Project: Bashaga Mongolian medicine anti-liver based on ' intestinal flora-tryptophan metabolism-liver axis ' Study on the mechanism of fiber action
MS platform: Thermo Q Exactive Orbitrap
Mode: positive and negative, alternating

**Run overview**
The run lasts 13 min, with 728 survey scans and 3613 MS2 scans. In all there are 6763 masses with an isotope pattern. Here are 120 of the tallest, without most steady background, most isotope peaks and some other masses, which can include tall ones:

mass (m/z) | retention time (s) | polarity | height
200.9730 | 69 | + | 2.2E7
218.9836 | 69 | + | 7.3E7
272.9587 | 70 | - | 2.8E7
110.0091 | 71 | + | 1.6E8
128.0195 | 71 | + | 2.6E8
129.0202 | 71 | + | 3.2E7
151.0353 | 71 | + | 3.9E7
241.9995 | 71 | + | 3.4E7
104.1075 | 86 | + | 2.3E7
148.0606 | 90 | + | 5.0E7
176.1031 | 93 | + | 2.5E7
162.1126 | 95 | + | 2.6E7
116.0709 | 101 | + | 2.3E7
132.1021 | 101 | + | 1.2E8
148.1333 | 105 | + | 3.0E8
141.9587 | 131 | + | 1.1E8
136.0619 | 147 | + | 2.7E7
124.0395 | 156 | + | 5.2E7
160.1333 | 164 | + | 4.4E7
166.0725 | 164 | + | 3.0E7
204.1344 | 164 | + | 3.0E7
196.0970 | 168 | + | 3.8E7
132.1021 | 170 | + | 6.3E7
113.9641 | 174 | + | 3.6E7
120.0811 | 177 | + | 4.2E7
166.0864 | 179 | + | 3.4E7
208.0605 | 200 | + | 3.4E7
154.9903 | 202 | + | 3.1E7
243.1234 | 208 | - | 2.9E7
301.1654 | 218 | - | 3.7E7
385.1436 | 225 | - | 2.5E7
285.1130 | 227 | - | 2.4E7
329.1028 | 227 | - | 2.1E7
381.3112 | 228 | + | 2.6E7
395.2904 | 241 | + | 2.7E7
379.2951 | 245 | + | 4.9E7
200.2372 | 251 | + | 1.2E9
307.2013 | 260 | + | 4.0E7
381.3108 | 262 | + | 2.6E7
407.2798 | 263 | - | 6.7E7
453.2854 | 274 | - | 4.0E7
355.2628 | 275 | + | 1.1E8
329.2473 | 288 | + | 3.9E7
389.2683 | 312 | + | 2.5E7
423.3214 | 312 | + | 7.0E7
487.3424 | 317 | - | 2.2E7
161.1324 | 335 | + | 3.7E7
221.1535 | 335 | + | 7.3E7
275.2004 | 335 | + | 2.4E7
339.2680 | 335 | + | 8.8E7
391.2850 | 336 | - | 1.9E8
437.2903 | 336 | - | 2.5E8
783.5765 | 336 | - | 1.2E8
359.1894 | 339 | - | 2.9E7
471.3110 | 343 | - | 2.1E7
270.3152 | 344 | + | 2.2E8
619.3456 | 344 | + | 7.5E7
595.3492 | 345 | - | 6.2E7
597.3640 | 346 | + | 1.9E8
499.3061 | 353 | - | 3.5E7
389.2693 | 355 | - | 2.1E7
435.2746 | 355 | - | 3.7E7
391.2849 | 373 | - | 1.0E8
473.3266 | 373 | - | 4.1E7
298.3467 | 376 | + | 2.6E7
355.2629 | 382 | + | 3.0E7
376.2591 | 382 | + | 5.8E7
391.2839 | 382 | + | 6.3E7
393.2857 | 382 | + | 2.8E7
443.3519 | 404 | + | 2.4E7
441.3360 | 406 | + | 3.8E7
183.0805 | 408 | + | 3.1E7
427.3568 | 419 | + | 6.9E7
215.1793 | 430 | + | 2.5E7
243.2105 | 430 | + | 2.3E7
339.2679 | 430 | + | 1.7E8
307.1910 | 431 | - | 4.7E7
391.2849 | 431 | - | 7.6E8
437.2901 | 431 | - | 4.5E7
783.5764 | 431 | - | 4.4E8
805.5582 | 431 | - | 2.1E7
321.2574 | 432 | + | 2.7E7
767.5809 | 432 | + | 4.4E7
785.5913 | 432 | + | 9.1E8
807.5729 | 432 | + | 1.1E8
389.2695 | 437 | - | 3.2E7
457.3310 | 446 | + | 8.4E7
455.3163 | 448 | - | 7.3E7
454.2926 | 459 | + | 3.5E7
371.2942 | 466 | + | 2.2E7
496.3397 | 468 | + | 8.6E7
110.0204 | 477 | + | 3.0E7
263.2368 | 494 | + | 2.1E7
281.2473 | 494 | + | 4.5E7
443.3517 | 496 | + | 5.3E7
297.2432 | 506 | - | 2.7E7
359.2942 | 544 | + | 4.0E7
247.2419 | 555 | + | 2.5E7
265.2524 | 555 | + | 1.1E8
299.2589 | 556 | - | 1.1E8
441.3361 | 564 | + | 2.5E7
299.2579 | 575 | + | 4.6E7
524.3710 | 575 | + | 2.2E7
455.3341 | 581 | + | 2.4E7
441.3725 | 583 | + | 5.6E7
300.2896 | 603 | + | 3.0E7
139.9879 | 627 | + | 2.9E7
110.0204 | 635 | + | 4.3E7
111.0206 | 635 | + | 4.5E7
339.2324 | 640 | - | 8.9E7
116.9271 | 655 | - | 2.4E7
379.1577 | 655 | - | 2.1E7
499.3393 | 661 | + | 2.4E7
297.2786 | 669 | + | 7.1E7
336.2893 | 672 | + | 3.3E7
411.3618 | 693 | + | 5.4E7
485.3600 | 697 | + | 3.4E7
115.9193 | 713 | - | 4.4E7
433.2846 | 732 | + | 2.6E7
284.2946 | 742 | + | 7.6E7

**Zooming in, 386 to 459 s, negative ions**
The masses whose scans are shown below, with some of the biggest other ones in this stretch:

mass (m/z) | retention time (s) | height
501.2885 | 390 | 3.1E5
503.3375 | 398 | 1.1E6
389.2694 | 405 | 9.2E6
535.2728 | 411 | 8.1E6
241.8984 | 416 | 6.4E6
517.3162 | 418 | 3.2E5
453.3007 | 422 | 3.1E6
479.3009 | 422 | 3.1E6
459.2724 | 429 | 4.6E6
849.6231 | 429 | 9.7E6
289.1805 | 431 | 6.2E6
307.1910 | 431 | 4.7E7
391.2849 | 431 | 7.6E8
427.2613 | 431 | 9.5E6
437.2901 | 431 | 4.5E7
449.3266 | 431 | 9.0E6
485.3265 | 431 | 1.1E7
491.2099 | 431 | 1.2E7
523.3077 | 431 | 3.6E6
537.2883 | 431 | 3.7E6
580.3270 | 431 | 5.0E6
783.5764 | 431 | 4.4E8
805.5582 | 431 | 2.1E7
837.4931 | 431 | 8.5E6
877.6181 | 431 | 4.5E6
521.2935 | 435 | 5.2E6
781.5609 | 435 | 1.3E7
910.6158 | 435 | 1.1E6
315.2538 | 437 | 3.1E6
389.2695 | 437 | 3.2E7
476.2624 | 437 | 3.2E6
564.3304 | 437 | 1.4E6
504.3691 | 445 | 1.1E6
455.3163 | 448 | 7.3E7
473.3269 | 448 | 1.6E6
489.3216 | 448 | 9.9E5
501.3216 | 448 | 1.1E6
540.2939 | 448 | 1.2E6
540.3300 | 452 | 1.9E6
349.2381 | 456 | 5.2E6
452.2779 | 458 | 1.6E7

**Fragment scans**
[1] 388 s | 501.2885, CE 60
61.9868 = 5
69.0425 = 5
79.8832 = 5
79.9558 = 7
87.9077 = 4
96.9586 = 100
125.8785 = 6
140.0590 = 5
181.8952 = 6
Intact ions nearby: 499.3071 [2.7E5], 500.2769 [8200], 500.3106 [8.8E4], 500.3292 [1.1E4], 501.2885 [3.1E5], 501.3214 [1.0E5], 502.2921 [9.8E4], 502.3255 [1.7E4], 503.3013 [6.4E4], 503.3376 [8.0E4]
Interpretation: Tentative composition C26H45O7S-. Much of the strong signal is not assigned to this ion.

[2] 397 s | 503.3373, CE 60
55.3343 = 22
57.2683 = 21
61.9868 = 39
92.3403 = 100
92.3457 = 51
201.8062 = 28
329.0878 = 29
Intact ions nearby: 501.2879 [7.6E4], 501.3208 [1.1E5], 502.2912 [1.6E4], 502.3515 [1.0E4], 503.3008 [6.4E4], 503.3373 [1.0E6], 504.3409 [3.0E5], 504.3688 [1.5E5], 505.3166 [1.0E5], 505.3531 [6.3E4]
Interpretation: Tentative composition C30H47O6-. Much of the strong signal is not assigned to this ion.

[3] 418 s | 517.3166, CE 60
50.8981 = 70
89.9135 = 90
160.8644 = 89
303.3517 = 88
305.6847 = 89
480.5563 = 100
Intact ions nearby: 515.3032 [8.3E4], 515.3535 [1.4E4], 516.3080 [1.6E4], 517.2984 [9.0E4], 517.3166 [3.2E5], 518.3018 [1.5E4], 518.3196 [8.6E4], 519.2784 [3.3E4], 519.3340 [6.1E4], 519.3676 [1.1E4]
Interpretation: Tentative composition C30H45O7-. This ion alone may not settle the call. Much of the strong signal is not assigned to this ion.

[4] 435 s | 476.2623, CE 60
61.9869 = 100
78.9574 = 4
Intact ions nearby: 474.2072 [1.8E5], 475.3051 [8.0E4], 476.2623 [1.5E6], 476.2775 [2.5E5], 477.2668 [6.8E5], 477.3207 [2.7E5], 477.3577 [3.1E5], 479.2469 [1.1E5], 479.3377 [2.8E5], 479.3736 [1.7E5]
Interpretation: Tentative composition C24H39NNaO7-. This ion alone may not settle the call.

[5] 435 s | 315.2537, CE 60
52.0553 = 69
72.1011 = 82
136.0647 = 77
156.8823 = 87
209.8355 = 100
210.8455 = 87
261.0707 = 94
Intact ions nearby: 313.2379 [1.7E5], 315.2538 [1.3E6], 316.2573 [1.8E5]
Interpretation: Tentative composition C18H35O4-. Much of the strong signal is not assigned to this ion.

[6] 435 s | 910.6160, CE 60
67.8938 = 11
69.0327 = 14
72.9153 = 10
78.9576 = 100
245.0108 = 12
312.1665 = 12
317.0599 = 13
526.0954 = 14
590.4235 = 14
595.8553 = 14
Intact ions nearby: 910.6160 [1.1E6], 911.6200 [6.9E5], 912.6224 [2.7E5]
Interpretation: Tentative composition C50H89NO11P-. This scan alone may not settle the call. Much of the strong signal is not assigned to this ion.

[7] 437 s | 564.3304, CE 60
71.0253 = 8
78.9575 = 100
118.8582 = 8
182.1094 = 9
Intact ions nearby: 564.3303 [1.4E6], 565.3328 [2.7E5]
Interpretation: Tentative composition C27H51NO9P-. Much of the strong signal is not assigned to this ion.

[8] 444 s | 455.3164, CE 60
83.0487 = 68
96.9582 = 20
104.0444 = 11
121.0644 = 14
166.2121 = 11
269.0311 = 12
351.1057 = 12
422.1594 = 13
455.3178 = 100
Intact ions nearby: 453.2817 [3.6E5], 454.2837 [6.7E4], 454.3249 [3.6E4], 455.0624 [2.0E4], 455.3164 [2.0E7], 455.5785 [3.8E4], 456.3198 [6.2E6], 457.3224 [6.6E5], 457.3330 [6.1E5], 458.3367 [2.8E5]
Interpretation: Tentative composition C29H43O4-. Much of the strong signal is not assigned to this ion.

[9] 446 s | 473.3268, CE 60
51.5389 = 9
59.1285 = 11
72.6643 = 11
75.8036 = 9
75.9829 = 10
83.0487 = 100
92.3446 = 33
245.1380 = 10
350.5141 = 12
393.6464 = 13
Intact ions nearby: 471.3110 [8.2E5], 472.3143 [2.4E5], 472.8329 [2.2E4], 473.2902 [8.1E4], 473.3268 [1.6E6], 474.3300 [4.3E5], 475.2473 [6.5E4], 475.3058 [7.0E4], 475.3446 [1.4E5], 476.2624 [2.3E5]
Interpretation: Tentative composition C29H45O5-. This ion alone may not settle the call. Much of the strong signal is not assigned to this ion.

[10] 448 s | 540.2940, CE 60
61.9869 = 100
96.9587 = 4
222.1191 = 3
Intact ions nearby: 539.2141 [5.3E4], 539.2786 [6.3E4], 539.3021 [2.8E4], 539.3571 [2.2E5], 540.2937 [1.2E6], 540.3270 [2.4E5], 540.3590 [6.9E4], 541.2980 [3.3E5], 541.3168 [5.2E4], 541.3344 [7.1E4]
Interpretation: Tentative composition C24H47NO10P-.

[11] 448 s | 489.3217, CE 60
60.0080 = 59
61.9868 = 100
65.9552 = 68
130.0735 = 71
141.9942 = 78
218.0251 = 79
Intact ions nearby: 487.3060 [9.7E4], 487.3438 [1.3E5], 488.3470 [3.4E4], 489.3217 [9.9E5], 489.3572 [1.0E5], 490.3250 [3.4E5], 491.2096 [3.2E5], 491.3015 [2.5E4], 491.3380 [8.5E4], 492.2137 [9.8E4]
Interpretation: Tentative composition C29H45O6-. This ion alone may not settle the call. Much of the strong signal is not assigned to this ion.

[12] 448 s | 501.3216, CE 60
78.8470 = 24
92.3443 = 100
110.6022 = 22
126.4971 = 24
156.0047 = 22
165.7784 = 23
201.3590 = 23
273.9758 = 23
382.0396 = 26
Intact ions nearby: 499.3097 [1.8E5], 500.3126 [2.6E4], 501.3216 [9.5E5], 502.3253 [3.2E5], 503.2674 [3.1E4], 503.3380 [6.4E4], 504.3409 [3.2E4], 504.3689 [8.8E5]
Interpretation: Tentative composition C30H45O6-. This ion alone may not settle the call. Much of the strong signal is not assigned to this ion.

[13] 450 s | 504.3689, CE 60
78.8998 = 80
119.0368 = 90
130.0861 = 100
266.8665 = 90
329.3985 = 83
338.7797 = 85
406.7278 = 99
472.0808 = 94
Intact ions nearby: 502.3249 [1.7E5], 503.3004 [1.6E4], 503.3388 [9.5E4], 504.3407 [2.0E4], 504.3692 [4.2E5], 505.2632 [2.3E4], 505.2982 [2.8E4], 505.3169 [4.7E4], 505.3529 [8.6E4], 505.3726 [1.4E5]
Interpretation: Tentative composition C30H50NO5-. This scan alone may not settle the call. Much of the strong signal is not assigned to this ion.

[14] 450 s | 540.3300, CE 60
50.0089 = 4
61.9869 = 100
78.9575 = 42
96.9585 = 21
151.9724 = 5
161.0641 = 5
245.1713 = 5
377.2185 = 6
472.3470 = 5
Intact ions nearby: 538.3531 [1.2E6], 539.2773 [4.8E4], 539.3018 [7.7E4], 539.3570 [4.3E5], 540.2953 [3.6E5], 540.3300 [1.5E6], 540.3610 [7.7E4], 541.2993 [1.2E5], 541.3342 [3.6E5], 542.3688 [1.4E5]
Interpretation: The ion is C25H51NO9P-. This scan alone may not settle the call.

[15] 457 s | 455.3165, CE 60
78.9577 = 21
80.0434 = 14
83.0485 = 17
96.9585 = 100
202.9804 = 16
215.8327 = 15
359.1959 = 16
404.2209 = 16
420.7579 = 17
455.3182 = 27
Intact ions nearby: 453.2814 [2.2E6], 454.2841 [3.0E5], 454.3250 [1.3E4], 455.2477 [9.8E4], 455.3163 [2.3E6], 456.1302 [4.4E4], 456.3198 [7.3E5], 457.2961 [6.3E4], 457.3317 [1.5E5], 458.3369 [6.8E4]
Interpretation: Tentative composition C29H43O4-. This scan alone may not settle the call. Much of the strong signal is not assigned to this ion.

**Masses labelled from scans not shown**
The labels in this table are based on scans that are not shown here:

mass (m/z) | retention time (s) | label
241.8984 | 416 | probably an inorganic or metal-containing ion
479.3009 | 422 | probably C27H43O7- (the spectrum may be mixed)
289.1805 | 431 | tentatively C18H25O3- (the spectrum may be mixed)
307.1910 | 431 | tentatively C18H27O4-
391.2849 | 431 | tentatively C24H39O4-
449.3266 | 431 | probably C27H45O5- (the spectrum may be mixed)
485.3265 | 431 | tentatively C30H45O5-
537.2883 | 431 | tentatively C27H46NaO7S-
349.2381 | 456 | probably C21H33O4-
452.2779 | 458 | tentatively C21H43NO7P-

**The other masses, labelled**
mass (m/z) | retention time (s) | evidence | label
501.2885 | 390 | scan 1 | tentatively C26H45O7S- (the spectrum may be mixed)
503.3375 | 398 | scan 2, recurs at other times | tentatively C30H47O6- (the spectrum may be mixed) (perhaps background, or a peak's tail)
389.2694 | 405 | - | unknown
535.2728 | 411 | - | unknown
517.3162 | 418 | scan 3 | tentatively C30H45O7- (the spectrum may be mixed)
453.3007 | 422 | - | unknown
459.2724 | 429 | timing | probably [M-H+HCOONa]- of the molecule that gives 391.2849 (tentatively C24H40O4)
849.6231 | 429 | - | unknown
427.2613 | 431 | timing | probably [M+Cl]- of the molecule that gives 391.2849 (tentatively C24H40O4)
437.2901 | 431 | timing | probably [M+HCOO]- of the molecule that gives 391.2849 (tentatively C24H40O4)
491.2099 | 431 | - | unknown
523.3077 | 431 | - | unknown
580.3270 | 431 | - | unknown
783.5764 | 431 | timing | probably [2M-H]- of the molecule that gives 391.2849 (tentatively C24H40O4)
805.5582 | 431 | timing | probably [2M+Na-2H]- of the molecule that gives 391.2849 (tentatively C24H40O4)
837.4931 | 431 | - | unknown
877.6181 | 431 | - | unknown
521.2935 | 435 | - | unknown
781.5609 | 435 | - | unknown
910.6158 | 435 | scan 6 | tentatively C50H89NO11P- (the spectrum may be mixed)
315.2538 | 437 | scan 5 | tentatively C18H35O4- (the spectrum may be mixed)
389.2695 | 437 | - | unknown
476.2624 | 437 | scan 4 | tentatively C24H39NNaO7-
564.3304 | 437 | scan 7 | tentatively C27H51NO9P- (the spectrum may be mixed)
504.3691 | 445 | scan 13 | tentatively C30H50NO5- (the spectrum may be mixed)
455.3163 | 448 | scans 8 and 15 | tentatively C29H43O4- (the spectrum may be mixed)
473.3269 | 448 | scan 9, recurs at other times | tentatively C29H45O5- (the spectrum may be mixed) (perhaps background, or a peak's tail)
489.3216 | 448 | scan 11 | tentatively C29H45O6- (the spectrum may be mixed)
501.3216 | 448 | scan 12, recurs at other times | tentatively C30H45O6- (the spectrum may be mixed) (perhaps background, or a peak's tail)
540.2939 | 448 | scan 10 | tentatively C24H47NO10P-
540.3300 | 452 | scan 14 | probably C25H51NO9P-

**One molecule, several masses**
- At 431 s, 6 masses probably come from one molecule, C24H40O4: 391.2849 [M-H]-, 437.2901 [M+HCOO]-, 427.2613 [M+Cl]-, 459.2724 [M-H+HCOONa]-, 783.5764 [2M-H]- and 805.5582 [2M+Na-2H]-.